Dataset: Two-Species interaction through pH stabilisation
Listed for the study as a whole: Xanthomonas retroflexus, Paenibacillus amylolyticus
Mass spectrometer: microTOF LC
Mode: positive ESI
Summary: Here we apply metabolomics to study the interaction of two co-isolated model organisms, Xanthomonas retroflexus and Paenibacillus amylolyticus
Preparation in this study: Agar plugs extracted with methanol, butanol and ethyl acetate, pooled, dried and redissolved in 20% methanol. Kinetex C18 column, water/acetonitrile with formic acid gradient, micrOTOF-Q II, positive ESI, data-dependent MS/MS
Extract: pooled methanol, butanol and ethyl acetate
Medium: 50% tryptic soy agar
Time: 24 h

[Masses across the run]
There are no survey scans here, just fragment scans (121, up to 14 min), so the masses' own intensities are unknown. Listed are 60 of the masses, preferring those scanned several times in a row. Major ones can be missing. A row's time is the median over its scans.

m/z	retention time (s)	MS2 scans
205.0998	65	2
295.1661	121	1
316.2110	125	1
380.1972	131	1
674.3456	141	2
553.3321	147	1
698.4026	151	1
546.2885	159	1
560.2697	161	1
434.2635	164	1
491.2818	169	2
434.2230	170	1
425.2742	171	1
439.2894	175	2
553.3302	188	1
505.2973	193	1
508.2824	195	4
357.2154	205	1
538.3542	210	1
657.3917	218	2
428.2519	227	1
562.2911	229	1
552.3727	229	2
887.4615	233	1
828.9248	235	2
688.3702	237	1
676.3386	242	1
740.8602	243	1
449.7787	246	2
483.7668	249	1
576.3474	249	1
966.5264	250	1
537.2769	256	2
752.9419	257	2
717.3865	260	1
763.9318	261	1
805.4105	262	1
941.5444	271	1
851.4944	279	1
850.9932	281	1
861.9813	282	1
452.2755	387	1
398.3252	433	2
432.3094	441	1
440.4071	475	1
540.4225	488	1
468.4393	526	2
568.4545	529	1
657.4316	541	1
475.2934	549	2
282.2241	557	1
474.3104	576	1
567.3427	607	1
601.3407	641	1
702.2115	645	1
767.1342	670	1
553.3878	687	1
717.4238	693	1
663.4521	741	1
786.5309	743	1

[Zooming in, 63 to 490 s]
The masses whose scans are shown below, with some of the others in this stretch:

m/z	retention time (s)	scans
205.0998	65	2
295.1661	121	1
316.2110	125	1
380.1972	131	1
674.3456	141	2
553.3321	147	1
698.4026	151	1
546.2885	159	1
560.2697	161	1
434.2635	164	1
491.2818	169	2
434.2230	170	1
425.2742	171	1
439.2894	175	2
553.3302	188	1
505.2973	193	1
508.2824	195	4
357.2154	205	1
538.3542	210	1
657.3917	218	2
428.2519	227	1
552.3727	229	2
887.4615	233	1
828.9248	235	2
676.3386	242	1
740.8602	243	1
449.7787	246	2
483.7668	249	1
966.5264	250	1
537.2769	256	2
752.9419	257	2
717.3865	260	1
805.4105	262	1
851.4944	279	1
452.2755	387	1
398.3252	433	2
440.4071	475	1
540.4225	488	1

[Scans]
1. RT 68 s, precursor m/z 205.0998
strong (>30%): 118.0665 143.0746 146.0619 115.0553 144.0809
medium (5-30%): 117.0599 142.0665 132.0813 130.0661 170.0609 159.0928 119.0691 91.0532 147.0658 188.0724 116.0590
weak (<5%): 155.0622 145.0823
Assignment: C11H13N2O2+; most likely C11H12N2O2 as [M+H]+. No structure assigned. Estimated probability 0.86.
Assigned peaks: 91.0532 C7H7+; 115.0553 C9H7+ loss of C2H6N2O2; 118.0665 C8H8N+ loss of C3H5NO2; 130.0661 C9H8N+ loss of C2H5NO2; 132.0813 C9H10N+ loss of C2H3NO2; 142.0665 C10H8N+ loss of CH5NO2; 144.0809 C10H10N+ loss of CH3NO2; 146.0619 C9H8NO+ loss of C2H5NO; 155.0622 C10H7N2+; 159.0928 C10H11N2+ loss of CH2O2; 170.0609 C11H8NO+ loss of H2O + NH3; 188.0724 C11H10NO2+ loss of NH3
Ranked candidates for C11H12N2O2 [M+H]+: 16% Tryptophan, NC(Cc1c[nH]c2ccccc12)C(=O)O; 84% something else

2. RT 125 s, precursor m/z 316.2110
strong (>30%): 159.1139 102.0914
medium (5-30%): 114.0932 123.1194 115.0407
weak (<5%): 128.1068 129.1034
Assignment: Tentative composition C16H30NO5+. The call may need more than this one scan. Some main peaks are unassigned, so the spectrum may be mixed.

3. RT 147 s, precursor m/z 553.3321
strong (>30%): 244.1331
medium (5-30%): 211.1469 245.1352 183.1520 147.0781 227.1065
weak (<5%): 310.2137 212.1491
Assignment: Tentative composition C26H45N6O7+. Estimated probability 0.54.
Assigned peaks: 147.0781 C5H11N2O3+; 183.1520 C10H19N2O+
Ranked candidates for C26H44N6O7 [M+H]+: 22% CC(C)CC(N)C(=O)N1CCCC1C(=O)NC(C(=O)N1CCCC1C(=O)NC(CCC(N)=O)C(=O)O)C(C)C; 78% something else

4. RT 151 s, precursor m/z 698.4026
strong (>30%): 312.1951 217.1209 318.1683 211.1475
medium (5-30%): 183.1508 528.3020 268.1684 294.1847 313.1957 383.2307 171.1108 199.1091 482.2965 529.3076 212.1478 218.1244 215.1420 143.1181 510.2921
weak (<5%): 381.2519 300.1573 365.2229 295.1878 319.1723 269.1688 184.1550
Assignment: C32H56N7O10+; most likely C32H55N7O10 as [M+H]+. No structure assigned. A better scan would help confirm this. Estimated probability 0.82.
Assigned peaks: 143.1181 C7H15N2O+; 183.1508 C10H19N2O+; 199.1091 C9H15N2O3+

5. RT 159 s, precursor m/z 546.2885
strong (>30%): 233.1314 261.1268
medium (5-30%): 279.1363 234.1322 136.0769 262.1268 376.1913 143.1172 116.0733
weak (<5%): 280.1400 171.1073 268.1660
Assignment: Tentatively CC(N)C(=O)NC(C(=O)N1CCCC1C(=O)NC(Cc1ccc(O)cc1)C(=O)N1CCCC1C(=O)O)C(C)C or a related isomer (C27H39N5O7, [M+H]+). Estimated probability 0.64.
Assigned peaks: 136.0769 C8H10NO+

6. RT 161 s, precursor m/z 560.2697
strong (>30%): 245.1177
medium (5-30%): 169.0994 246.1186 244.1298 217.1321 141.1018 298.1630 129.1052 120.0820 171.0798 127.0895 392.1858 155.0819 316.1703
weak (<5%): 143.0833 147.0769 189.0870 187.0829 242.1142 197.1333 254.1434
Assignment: Likely CC(N)C(=O)N1CCCC1C(=O)NC(Cc1ccccc1)C(=O)N1CCCC1C(=O)NC(CCC(=O)O)C(=O)O or a close isomer (C27H37N5O8, [M+H]+). Estimated probability 0.74.
Assigned peaks: 120.0820 C8H10N+; 143.0833 C6H11N2O2+; 155.0819 C7H11N2O2+; 169.0994 C8H13N2O2+; 244.1298 C10H18N3O4+; 245.1177 C15H17O3+

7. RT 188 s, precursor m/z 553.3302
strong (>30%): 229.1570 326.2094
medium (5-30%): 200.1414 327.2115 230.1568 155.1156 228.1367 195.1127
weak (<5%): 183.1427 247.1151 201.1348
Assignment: Tentatively CCC(C)C(NC(=O)C(N)CC(N)=O)C(=O)N1CCCC1C(=O)N1CCCC1C(=O)NC(CC(C)C)C(=O)O or a related isomer (C26H44N6O7, [M+H]+). Estimated probability 0.51. Class: Polypeptides.
Assigned peaks: 195.1127 C10H15N2O2+; 200.1414 C9H18N3O2+; 228.1367 C10H18N3O3+; 229.1570 C11H21N2O3+; 230.1568 C15H20NO+
Ranked candidates for C26H44N6O7 [M+H]+: 8% CCC(C)C(NC(=O)C(N)CC(N)=O)C(=O)N1CCCC1C(=O)N1CCCC1C(=O)NC(CC(C)C)C(=O)O; 7% CC(C)CC(NC(=O)C1CCCN1C(=O)C1CCCN1C(=O)C(NC(=O)C(N)CCC(N)=O)C(C)C)C(=O)O (in silico); 4% CCC(C)C(NC(=O)C1CCCN1C(=O)C1CCCN1C(=O)C(NC(=O)C(N)CC(N)=O)C(C)CC)C(=O)O (in silico); 81% something else

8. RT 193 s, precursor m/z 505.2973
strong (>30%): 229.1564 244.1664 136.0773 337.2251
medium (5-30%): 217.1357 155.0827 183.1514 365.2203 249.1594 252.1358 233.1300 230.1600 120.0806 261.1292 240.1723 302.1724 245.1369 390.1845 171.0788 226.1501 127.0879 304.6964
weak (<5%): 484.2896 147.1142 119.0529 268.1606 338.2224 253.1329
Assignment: C26H41N4O6+; most likely C26H40N4O6 as [M+H]+. No structure assigned. Estimated probability 0.83.
Assigned peaks: 120.0806 C8H10N+; 127.0879 C6H11N2O+; 136.0773 C8H10NO+; 147.1142 C6H15N2O2+; 155.0827 C7H11N2O2+; 171.0788 C7H11N2O3+; 183.1514 C10H19N2O+; 217.1357 C13H17N2O+; 229.1564 C11H21N2O3+; 233.1300 C13H17N2O2+; 240.1723 C12H22N3O2+; 244.1664 C11H22N3O3+; 245.1369 C12H21O5+; 252.1358 C12H18N3O3+; 261.1292 C19H17O+; 302.1724 C13H24N3O5+; 337.2251 C17H29N4O3+

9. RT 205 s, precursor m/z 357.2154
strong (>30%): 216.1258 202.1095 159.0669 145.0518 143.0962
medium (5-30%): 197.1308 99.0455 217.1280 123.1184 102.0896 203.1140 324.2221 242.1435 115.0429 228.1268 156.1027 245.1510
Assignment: Likely magnesium adduct ion: MgC17H34N2O2Cl+. Estimated probability 0.51.

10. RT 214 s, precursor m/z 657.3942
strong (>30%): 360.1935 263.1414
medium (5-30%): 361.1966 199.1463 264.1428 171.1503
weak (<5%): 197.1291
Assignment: Likely CC(C)C(N)C(=O)NC(C(=O)NC(C(=O)N1CCCC1C(=O)N1CCCC1C(=O)NC(Cc1ccccc1)C(=O)O)C(C)C)C(C)C or a close isomer (C34H52N6O7, [M+H]+). Estimated probability 0.72.
Assigned peaks: 171.1503 C9H19N2O+; 199.1463 C10H19N2O2+

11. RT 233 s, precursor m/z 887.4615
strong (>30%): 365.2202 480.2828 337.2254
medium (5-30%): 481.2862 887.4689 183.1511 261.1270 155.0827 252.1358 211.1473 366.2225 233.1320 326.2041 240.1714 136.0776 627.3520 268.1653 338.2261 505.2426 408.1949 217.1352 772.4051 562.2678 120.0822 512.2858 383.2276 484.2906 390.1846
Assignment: C46H63N8O10+; most likely C46H62N8O10 as [M+H]+. No structure assigned. Estimated probability 0.77.
Assigned peaks: 120.0822 C8H10N+; 136.0776 C8H10NO+; 155.0827 C7H11N2O2+; 183.1511 C10H19N2O+; 217.1352 C13H17N2O+; 240.1714 C12H22N3O2+; 252.1358 C12H18N3O3+; 326.2041 C11H28N5O6+; 887.4689 precursor

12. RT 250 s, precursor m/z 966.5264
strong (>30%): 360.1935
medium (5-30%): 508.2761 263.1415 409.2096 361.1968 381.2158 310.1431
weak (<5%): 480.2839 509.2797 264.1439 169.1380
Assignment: Tentative composition C48H72N9O12+. A better scan would help confirm this. Estimated probability 0.73.

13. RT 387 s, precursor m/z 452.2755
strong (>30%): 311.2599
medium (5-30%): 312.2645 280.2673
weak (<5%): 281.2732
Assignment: C21H43NO7P+; most likely C21H42NO7P as [M+H]+. No structure assigned. Estimated probability 0.99.
Assigned peaks: 280.2673 C18H34NO+; 311.2599 C19H35O3+

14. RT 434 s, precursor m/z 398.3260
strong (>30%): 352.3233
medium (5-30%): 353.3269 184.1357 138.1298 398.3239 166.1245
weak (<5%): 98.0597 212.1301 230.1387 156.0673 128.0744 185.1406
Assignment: Tentative composition C23H44NO4+. Estimated probability 0.75.
Assigned peaks: 98.0597 C5H8NO+; 138.1298 C9H16N+; 156.0673 C7H10NO3+; 166.1245 C10H16NO+; 184.1357 C10H18NO2+; 212.1301 C11H18NO3+; 230.1387 C11H20NO4+; 352.3233 C22H42NO2+ loss of CH2O2; 398.3239 precursor

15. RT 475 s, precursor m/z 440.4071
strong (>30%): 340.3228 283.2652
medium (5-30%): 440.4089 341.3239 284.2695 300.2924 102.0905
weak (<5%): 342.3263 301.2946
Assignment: C27H54NO3+; most likely C27H53NO3 as [M+H]+. No structure assigned. Estimated probability 0.88.
Assigned peaks: 102.0905 C5H12NO+; 283.2652 C18H35O2+; 300.2924 C18H38NO2+; 340.3228 C21H42NO2+; 440.4089 precursor
Ranked candidates for C27H53NO3 [M+H]+: 22% CCCCCCCCCCCCCCCC(=O)OCCN1C(C)(C)CC(O)CC1(C)C (in silico); 78% something else

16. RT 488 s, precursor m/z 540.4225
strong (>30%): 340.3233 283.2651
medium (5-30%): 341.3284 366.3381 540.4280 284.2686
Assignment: Tentative composition C31H58NO6+. A better scan would help confirm this. Estimated probability 0.76.
Assigned peaks: 283.2651 C18H35O2+; 340.3233 C21H42NO2+; 366.3381 C23H44NO2+; 540.4280 precursor
Ranked candidates for C31H57NO6 [M+H]+: 16% CCCCCCCCCCCCCCCC(=O)OCCN1C(C)(C)CC(OC(=O)CCC(=O)O)CC1(C)C (in silico); 84% something else

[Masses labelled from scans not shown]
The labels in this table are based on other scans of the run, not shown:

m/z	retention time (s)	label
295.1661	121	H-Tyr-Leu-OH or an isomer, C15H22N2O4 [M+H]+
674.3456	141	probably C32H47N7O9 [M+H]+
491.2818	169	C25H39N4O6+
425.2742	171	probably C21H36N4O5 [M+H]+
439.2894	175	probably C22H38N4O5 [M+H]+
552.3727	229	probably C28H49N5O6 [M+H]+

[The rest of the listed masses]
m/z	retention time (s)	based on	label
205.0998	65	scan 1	probably C11H12N2O2 [M+H]+
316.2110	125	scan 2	tentatively C16H30NO5+ (the spectrum may be mixed)
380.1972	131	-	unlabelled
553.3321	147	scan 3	tentatively C26H45N6O7+
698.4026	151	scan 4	probably C32H55N7O10 [M+H]+
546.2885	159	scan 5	tentatively CC(N)C(=O)NC(C(=O)N1CCCC1C(=O)NC(Cc1ccc(O)cc1)C(=O)N1CCCC1C(=O)O)C(C)C or an isomer, C27H39N5O7 [M+H]+
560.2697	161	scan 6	likely CC(N)C(=O)N1CCCC1C(=O)NC(Cc1ccccc1)C(=O)N1CCCC1C(=O)NC(CCC(=O)O)C(=O)O or an isomer, C27H37N5O8 [M+H]+
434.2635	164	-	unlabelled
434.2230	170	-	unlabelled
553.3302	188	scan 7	tentatively CCC(C)C(NC(=O)C(N)CC(N)=O)C(=O)N1CCCC1C(=O)N1CCCC1C(=O)NC(CC(C)C)C(=O)O or an isomer, C26H44N6O7 [M+H]+
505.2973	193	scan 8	probably C26H40N4O6 [M+H]+
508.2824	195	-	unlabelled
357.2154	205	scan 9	probably a magnesium adduct ion
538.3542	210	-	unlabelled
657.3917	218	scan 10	likely CC(C)C(N)C(=O)NC(C(=O)NC(C(=O)N1CCCC1C(=O)N1CCCC1C(=O)NC(Cc1ccccc1)C(=O)O)C(C)C)C(C)C or an isomer, C34H52N6O7 [M+H]+
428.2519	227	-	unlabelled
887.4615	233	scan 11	probably C46H62N8O10 [M+H]+
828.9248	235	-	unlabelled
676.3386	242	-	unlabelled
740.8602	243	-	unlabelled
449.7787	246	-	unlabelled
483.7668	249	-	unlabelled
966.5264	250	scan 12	tentatively C48H72N9O12+
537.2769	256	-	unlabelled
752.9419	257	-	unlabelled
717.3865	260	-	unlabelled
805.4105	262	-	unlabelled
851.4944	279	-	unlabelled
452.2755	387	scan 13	probably C21H42NO7P [M+H]+
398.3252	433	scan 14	tentatively C23H44NO4+
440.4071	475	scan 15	probably C27H53NO3 [M+H]+
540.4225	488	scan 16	tentatively C31H58NO6+